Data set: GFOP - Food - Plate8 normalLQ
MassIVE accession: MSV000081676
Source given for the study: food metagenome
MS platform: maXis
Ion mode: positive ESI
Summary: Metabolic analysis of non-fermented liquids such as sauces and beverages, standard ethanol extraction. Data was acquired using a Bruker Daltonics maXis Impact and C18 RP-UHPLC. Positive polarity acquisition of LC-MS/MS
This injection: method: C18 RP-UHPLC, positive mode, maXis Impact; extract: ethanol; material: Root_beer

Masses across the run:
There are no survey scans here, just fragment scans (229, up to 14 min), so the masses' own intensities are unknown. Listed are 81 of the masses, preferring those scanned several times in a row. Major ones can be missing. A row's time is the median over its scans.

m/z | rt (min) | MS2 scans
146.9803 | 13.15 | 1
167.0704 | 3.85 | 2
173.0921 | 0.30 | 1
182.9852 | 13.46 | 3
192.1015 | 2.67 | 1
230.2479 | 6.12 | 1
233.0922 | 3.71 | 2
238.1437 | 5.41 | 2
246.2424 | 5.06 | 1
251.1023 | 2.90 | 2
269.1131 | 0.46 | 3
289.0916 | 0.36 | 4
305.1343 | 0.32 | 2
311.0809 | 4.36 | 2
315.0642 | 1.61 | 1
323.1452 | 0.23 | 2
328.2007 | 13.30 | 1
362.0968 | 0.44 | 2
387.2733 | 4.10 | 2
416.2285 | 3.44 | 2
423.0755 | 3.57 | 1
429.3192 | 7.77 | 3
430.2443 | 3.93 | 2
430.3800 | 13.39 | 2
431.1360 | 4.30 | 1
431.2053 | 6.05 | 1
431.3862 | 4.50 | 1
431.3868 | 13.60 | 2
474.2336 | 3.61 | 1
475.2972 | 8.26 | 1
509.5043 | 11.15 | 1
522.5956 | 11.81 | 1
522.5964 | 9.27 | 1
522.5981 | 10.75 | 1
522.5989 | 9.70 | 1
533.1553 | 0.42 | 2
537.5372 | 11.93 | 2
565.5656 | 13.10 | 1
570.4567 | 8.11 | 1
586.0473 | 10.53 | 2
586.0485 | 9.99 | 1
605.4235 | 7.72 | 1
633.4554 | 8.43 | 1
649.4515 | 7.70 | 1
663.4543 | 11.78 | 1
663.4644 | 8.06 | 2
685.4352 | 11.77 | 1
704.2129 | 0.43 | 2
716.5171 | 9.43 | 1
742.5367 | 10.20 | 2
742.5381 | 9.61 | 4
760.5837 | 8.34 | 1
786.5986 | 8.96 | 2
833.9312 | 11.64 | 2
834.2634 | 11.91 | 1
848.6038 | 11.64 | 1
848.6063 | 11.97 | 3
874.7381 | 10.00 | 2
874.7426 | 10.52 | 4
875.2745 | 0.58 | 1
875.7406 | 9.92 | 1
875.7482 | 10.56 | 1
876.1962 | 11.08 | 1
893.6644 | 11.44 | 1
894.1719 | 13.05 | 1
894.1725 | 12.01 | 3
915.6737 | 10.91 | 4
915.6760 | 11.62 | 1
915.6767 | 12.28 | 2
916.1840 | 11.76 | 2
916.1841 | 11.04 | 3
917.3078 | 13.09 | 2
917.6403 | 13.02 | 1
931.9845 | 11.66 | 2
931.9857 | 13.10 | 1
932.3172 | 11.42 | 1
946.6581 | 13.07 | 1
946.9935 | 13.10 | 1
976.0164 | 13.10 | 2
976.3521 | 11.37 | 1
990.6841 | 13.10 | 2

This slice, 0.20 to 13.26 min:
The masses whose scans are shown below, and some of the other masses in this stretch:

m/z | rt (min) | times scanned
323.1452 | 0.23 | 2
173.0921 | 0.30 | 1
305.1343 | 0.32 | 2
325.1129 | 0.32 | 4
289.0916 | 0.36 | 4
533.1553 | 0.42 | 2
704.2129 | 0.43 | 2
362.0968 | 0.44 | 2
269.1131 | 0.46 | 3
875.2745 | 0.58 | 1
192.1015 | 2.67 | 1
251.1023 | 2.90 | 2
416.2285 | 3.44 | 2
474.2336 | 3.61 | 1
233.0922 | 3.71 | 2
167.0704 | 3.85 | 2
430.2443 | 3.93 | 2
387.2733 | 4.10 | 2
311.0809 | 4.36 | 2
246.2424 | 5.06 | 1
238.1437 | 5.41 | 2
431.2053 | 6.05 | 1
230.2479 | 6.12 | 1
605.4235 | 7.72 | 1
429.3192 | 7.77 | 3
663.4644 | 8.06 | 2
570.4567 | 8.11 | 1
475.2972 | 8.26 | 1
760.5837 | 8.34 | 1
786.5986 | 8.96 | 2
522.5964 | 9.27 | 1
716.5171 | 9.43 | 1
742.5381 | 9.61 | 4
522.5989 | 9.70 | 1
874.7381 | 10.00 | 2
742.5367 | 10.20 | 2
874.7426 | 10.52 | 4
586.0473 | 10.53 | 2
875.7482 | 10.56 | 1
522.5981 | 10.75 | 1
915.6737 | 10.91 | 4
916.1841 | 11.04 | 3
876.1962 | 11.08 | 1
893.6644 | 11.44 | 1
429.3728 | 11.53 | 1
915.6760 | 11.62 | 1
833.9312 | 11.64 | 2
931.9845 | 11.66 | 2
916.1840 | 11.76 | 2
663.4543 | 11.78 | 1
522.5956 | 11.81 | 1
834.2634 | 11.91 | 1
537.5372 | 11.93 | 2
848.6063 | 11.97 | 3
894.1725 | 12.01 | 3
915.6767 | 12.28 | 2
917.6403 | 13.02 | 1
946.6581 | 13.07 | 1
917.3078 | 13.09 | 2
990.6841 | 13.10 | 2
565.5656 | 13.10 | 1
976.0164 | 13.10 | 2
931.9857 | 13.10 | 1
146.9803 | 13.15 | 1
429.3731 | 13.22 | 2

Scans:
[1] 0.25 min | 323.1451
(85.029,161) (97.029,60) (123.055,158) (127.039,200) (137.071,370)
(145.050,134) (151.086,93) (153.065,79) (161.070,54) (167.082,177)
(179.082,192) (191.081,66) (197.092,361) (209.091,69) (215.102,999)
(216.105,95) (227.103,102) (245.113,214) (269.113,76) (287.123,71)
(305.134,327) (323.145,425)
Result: Ion C12H23N2O8+, likely [M+H]+ of C12H22N2O8; structure open.
Assigned peaks:
  m/z 85.029 C4H5O2+
  m/z 97.029 C5H5O2+
  m/z 123.055 C6H7N2O+
  m/z 127.039 C6H7O3+
  m/z 137.071 C7H9N2O+
  m/z 145.050 C6H9O4+
  m/z 151.086 C8H11N2O+
  m/z 153.065 C7H9N2O2+
  m/z 161.070 C9H9N2O+
  m/z 167.082 C8H11N2O2+
  m/z 179.082 C9H11N2O2+
  m/z 191.081 C10H11N2O2+
  m/z 197.092 C9H13N2O3+
  m/z 209.091 C10H13N2O3+
  m/z 215.102 C9H15N2O4+
  m/z 227.103 C10H15N2O4+
  m/z 245.113 C10H17N2O5+ (C2H6O3 lost)
  m/z 269.113 C12H17N2O5+ (3 H2O lost)
  m/z 287.123 C12H19N2O6+ (2 H2O lost)
  m/z 305.134 C12H21N2O7+ (H2O lost)
  m/z 323.145 precursor

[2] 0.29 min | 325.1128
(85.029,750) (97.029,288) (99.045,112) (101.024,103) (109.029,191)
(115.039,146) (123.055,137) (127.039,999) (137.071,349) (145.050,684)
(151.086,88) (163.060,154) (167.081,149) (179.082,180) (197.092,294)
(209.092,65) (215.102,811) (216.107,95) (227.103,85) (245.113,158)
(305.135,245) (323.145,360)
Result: Ion formula C12H21O10+; adduct and structure open.
Assigned peaks:
  m/z 85.029 C4H5O2+
  m/z 97.029 C5H5O2+
  m/z 99.045 C5H7O2+
  m/z 101.024 C4H5O3+
  m/z 109.029 C6H5O2+
  m/z 115.039 C5H7O3+
  m/z 127.039 C6H7O3+
  m/z 145.050 C6H9O4+
  m/z 163.060 C6H11O5+

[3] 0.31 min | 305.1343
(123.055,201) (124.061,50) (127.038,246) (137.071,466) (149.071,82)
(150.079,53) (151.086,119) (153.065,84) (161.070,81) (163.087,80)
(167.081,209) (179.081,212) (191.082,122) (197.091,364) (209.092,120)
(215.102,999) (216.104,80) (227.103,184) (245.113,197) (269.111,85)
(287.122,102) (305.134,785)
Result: Ion formula C12H21N2O7+; adduct and structure open.
Assigned peaks:
  m/z 123.055 C6H7N2O+
  m/z 137.071 C7H9N2O+
  m/z 149.071 C8H9N2O+
  m/z 151.086 C8H11N2O+
  m/z 153.065 C7H9N2O2+
  m/z 163.087 C9H11N2O+
  m/z 167.081 C8H11N2O2+
  m/z 179.081 C9H11N2O2+
  m/z 191.082 C10H11N2O2+
  m/z 197.091 C9H13N2O3+
  m/z 209.092 C10H13N2O3+
  m/z 215.102 C9H15N2O4+ (C3H6O3 lost)
  m/z 227.103 C10H15N2O4+ (C2H6O3 lost)
  m/z 245.113 C10H17N2O5+ (C2H4O2 lost)
  m/z 287.122 C12H19N2O6+ (H2O lost)
  m/z 305.134 precursor

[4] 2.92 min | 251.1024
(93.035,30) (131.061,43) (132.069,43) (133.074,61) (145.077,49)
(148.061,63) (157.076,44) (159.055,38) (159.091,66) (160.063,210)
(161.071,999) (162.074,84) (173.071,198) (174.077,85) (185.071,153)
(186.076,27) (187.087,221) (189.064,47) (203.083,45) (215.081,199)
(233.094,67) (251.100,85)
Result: Ion C12H15N2O4+, likely [M+H]+ of C12H14N2O4; structure open.
Candidates for C12H14N2O4 [M+H]+, with the chance of each:
  2-(furan-2-yl)-5-(2S,3S,4-trihydroxybutyl)pyrazine, OCC(O)C(O)Cc1cnc(-c2ccco2)cn1: 19%
  OCC(O)C(O)C(O)c1cnc2ccccc2n1: 12%
  2-(furan-2-yl)-6-(2S,3S,4-trihydroxybutyl)pyrazine, OCC(O)C(O)Cc1cncc(-c2ccco2)n1: 9%
  not listed: 60%
Assigned peaks:
  m/z 145.077 C9H9N2+
  m/z 157.076 C10H9N2+ (C2H6O4 lost)
  m/z 159.091 C10H11N2+ (C2H4O4 lost)
  m/z 160.063 C9H8N2O+•
  m/z 161.071 C9H9N2O+ (C3H6O3 lost)
  m/z 173.071 C10H9N2O+ (C2H6O3 lost)
  m/z 185.071 C11H9N2O+
  m/z 187.087 C11H11N2O+ (CH2O2 + H2O lost)
  m/z 215.081 C12H11N2O2+ (2 H2O lost)
  m/z 251.100 precursor

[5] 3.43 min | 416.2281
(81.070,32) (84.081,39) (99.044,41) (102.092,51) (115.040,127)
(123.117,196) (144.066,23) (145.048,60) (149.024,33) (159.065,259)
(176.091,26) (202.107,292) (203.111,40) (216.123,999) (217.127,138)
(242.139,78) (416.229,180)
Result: Ion C20H34NO8+, likely [M+H]+ of C20H33NO8; structure open.
Candidates for C20H33NO8 [M+H]+, with the chance of each:
  COC(=O)CCC(=O)OCCN1C(C)(C)CC(OC(=O)CCC(=O)O)CC1(C)C (in silico): 17%
  not listed: 83%
Assigned peaks:
  m/z 99.044 C5H7O2+
  m/z 115.040 C5H7O3+
  m/z 123.117 C9H15+
  m/z 159.065 C7H11O4+
  m/z 202.107 C9H16NO4+
  m/z 216.123 C10H18NO4+
  m/z 242.139 C12H20NO4+
  m/z 416.229 precursor

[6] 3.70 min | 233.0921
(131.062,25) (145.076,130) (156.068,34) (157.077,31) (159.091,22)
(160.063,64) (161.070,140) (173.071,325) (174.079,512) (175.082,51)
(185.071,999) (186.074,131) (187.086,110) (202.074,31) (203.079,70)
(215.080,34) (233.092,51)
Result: Ion C12H13N2O3+, likely [M+H]+ of C12H12N2O3; structure open.
Assigned peaks:
  m/z 145.076 C9H9N2+ (C3H4O3 lost)
  m/z 161.070 C9H9N2O+ (C3H4O2 lost)
  m/z 173.071 C10H9N2O+ (C2H4O2 lost)
  m/z 174.079 C10H10N2O+•
  m/z 185.071 C11H9N2O+ (CH4O2 lost)
  m/z 187.086 C11H11N2O+ (CH2O2 lost)
  m/z 233.092 precursor

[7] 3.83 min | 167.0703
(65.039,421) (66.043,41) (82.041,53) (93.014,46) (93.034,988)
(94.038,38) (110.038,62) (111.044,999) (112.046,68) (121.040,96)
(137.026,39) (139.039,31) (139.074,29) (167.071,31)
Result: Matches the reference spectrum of 3-Ethoxy-4-hydroxybenzaldehyde. Formula C9H10O3, ion [M+H]+, structure CCOc1cc(C=O)ccc1O.
Assigned peaks:
  m/z 65.039 C5H5+
  m/z 93.034 C6H5O+ (C3H6O2 lost)
  m/z 111.044 C6H7O2+ (C3H4O lost)
  m/z 139.039 C7H7O3+ (C2H4 lost)
  m/z 167.071 precursor

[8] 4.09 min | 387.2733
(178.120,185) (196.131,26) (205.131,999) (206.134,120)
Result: Ion formula C20H36N4NaO2+; adduct and structure open.
Assigned peaks:
  m/z 178.120 C9H17NNaO+
  m/z 205.131 C10H18N2NaO+

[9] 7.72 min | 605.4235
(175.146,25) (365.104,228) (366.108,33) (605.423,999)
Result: Ion formula probably C30H62NaO10+. This ion alone may not settle the call.

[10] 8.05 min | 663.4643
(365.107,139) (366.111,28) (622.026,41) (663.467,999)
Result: Ion formula probably C33H68NaO11+. This ion alone may not settle the call.

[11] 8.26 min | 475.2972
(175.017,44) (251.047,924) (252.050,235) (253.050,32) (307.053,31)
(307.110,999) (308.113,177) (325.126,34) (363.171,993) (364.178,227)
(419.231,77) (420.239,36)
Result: Ion C28H44O4P+, likely [M+H]+ of C28H43O4P; structure open.
Assigned peaks:
  m/z 251.047 C12H12O4P+
  m/z 307.110 C16H20O4P+
  m/z 363.171 C20H28O4P+
  m/z 364.178 C20H29O4P+•

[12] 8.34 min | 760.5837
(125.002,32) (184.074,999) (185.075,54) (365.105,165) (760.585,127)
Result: Ion C42H83NO8P+, likely [M+H]+ of C42H82NO8P; structure open.
Assigned peaks:
  m/z 184.074 C5H15NO4P+
  m/z 760.585 precursor

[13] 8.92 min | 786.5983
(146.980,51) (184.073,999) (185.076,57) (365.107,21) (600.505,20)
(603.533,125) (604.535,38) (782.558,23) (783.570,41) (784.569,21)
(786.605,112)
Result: Ion formula C44H85NO8P+; adduct and structure open.
Assigned peaks:
  m/z 184.073 C5H15NO4P+
  m/z 603.533 C39H71O4+
  m/z 786.605 precursor

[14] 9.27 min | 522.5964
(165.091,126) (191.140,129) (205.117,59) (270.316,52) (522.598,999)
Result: Ion formula probably C36H76N+.

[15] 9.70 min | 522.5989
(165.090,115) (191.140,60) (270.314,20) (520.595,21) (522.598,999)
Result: Ion formula C36H76N+; adduct and structure open. This scan alone may not settle the call.

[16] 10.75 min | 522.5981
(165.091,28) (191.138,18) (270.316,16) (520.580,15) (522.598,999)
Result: Ion formula C36H76N+; adduct and structure open.

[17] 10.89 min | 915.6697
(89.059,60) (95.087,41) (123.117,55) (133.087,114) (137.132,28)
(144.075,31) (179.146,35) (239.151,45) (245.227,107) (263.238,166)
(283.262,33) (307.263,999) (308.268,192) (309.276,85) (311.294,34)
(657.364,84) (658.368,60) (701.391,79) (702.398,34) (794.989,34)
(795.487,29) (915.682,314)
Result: Small ions: 123.117 C9H15+, 89.059 C4H9O2+.

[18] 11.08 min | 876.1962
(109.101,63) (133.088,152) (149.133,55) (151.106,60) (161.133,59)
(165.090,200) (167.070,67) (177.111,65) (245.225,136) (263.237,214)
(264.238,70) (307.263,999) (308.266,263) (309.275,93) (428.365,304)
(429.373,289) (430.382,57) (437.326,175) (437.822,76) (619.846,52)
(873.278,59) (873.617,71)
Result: Small ions: 161.133 C12H17+, 149.133 C11H17+, 109.101 C8H13+.

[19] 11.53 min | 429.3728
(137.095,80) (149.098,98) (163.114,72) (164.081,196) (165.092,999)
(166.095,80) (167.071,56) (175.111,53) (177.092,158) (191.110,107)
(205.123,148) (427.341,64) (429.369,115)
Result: Ion formula probably C29H49O2+. This spectrum alone may not be enough to confirm it.

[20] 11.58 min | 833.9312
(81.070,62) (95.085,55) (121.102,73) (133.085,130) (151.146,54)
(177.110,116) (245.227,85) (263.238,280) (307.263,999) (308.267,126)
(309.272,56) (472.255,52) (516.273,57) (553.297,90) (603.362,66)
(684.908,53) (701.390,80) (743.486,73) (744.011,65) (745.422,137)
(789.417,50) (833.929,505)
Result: Small ions: 121.102 C9H13+, 95.085 C7H11+, 81.070 C6H9+.

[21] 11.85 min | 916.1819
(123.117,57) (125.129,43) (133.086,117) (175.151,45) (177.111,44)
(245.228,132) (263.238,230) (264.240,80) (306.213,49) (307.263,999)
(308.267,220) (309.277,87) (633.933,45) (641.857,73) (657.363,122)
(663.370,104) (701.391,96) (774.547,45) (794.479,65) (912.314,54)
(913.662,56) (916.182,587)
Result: Small ions: 133.086 C6H13O3+, 123.117 C9H15+.

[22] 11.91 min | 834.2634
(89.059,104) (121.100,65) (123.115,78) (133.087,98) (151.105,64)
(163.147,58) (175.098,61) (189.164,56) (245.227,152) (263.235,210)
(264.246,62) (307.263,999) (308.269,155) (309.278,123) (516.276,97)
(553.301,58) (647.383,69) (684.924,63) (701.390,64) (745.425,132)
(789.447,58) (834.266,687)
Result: Small ions: 133.087 C6H13O3+.

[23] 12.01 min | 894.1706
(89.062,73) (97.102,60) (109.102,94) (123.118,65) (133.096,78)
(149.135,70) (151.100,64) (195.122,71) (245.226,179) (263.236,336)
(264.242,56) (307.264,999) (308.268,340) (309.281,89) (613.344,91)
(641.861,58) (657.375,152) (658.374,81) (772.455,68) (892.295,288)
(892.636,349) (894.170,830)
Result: Small ions: 133.096 C5H13N2O2+, 123.118 C9H15+, 109.102 C8H13+, 97.102 C7H13+.

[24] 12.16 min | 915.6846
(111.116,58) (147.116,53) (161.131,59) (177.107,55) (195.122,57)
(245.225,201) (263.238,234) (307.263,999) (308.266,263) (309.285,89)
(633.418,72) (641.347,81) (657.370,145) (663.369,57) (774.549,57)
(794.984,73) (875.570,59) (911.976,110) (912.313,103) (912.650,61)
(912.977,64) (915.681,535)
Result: Small ions: 147.116 C11H15+, 111.116 C8H15+.

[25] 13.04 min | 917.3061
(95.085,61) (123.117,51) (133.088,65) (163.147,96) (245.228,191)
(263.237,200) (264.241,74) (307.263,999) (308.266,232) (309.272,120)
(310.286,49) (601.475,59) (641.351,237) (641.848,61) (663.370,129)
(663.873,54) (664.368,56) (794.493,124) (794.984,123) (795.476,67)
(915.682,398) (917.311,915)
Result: Small ions: 163.147 C12H19+, 123.117 C9H15+, 95.085 C7H11+.

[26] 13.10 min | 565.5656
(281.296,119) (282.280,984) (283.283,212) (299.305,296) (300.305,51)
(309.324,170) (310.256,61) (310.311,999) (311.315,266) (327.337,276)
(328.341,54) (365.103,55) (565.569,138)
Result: Tentatively N-[2-(hexadecanoylamino)ethyl]octadecanamide, CCCCCCCCCCCCCCCCCC(=O)NCCNC(=O)CCCCCCCCCCCCCCC or a related isomer (C36H72N2O2, [M+H]+).
Assigned peaks:
  m/z 281.296 C18H37N2+
  m/z 282.280 C18H36NO+
  m/z 299.305 C18H39N2O+
  m/z 310.311 C20H40NO+
  m/z 327.337 C20H43N2O+
  m/z 565.569 precursor

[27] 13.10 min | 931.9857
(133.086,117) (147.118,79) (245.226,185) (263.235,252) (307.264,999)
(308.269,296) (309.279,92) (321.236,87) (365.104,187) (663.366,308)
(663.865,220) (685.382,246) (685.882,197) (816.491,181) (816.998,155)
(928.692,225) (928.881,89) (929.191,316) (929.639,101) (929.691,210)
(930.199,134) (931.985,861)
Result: Small ions: 147.118 C11H15+, 133.086 C6H13O3+.

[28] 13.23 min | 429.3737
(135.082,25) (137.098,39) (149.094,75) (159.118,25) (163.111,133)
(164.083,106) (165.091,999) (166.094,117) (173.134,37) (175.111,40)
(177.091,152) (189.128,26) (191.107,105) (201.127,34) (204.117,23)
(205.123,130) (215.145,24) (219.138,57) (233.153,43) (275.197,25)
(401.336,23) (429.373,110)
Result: Ion C29H49O2+, likely [M+H]+ of C29H48O2; structure open.
Assigned peaks:
  m/z 163.111 C11H15O+
  m/z 164.083 C10H12O2+•
  m/z 165.091 C10H13O2+
  m/z 175.111 C12H15O+
  m/z 177.091 C11H13O2+
  m/z 191.107 C12H15O2+
  m/z 205.123 C13H17O2+
  m/z 219.138 C14H19O2+
  m/z 233.153 C15H21O2+
  m/z 429.373 precursor

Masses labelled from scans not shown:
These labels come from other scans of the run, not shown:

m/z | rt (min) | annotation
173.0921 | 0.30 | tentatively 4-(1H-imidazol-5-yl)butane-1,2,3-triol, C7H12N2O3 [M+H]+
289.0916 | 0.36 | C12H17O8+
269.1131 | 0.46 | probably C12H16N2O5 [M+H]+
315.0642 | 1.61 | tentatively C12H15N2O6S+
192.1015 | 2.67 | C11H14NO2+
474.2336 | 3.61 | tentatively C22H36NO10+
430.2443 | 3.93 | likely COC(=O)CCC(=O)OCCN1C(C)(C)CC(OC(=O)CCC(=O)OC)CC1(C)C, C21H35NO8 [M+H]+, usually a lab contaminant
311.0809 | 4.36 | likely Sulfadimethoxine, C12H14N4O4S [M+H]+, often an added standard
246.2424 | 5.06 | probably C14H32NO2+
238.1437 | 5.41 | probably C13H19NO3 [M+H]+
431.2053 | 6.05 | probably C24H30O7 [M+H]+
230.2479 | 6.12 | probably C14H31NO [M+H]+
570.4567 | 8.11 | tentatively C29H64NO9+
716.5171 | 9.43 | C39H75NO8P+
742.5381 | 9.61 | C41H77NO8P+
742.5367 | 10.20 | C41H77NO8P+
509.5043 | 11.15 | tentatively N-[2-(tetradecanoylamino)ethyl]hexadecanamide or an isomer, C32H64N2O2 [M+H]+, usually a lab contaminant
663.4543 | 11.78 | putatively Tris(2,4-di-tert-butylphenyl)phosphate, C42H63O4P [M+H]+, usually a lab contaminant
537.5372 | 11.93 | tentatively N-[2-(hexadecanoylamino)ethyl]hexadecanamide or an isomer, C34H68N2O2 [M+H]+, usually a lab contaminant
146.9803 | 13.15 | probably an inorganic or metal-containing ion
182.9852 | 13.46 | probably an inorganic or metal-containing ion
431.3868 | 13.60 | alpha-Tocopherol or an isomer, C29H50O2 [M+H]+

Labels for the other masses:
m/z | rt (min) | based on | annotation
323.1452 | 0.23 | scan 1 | probably C12H22N2O8 [M+H]+
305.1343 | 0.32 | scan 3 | C12H21N2O7+
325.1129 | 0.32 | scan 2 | C12H21O10+
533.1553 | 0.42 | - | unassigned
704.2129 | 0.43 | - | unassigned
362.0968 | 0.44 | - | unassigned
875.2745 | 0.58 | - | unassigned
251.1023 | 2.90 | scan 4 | probably C12H14N2O4 [M+H]+
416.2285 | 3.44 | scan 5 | probably C20H33NO8 [M+H]+
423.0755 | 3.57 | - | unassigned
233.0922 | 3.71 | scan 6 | probably C12H12N2O3 [M+H]+
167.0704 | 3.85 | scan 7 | putatively 3-Ethoxy-4-hydroxybenzaldehyde, C9H10O3 [M+H]+
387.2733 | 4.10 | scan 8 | C20H36N4NaO2+
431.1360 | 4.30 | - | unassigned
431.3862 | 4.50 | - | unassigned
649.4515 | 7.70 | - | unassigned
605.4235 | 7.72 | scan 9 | tentatively C30H62NaO10+
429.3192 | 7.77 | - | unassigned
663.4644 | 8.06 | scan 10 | tentatively C33H68NaO11+
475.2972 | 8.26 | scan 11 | probably C28H43O4P [M+H]+
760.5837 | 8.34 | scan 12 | probably C42H82NO8P [M+H]+
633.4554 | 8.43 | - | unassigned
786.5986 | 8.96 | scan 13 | C44H85NO8P+
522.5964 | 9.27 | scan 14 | tentatively C36H76N+
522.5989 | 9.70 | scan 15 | probably C36H76N+
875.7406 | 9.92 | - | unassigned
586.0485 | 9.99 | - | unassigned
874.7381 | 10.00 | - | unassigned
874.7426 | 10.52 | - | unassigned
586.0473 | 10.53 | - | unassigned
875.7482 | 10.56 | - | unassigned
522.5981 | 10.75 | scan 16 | probably C36H76N+
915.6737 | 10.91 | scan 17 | unassigned
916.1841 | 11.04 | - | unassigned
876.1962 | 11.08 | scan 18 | unassigned
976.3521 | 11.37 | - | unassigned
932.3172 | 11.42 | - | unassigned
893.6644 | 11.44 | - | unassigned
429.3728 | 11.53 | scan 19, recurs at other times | tentatively C29H49O2+ (perhaps background, or a peak's tail)
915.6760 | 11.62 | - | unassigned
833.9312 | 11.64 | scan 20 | unassigned
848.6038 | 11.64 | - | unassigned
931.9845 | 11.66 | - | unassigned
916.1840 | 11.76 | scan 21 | unassigned
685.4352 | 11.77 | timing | probably [M+Na]+ of the molecule that gives 663.4543 (putatively Tris(2,4-di-tert-butylphenyl)phosphate), usually a lab contaminant
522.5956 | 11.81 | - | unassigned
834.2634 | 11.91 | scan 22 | unassigned
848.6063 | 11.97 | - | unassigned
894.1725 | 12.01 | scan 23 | unassigned
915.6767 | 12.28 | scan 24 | unassigned
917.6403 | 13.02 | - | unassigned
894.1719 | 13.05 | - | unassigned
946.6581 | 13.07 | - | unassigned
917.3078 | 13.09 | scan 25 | unassigned
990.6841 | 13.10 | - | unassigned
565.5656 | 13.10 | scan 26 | tentatively N-[2-(hexadecanoylamino)ethyl]octadecanamide or an isomer, C36H72N2O2 [M+H]+, usually a lab contaminant
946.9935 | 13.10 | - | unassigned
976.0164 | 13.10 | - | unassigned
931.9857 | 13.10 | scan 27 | unassigned
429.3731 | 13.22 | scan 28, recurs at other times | probably C29H48O2 [M+H]+ (perhaps background, or a peak's tail)
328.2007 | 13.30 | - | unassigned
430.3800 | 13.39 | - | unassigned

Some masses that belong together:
- At 11.78 min, 2 masses probably come from one molecule, putatively Tris(2,4-di-tert-butylphenyl)phosphate (C42H63O4P), usually a lab contaminant: 663.4543 [M+H]+ and 685.4352 [M+Na]+.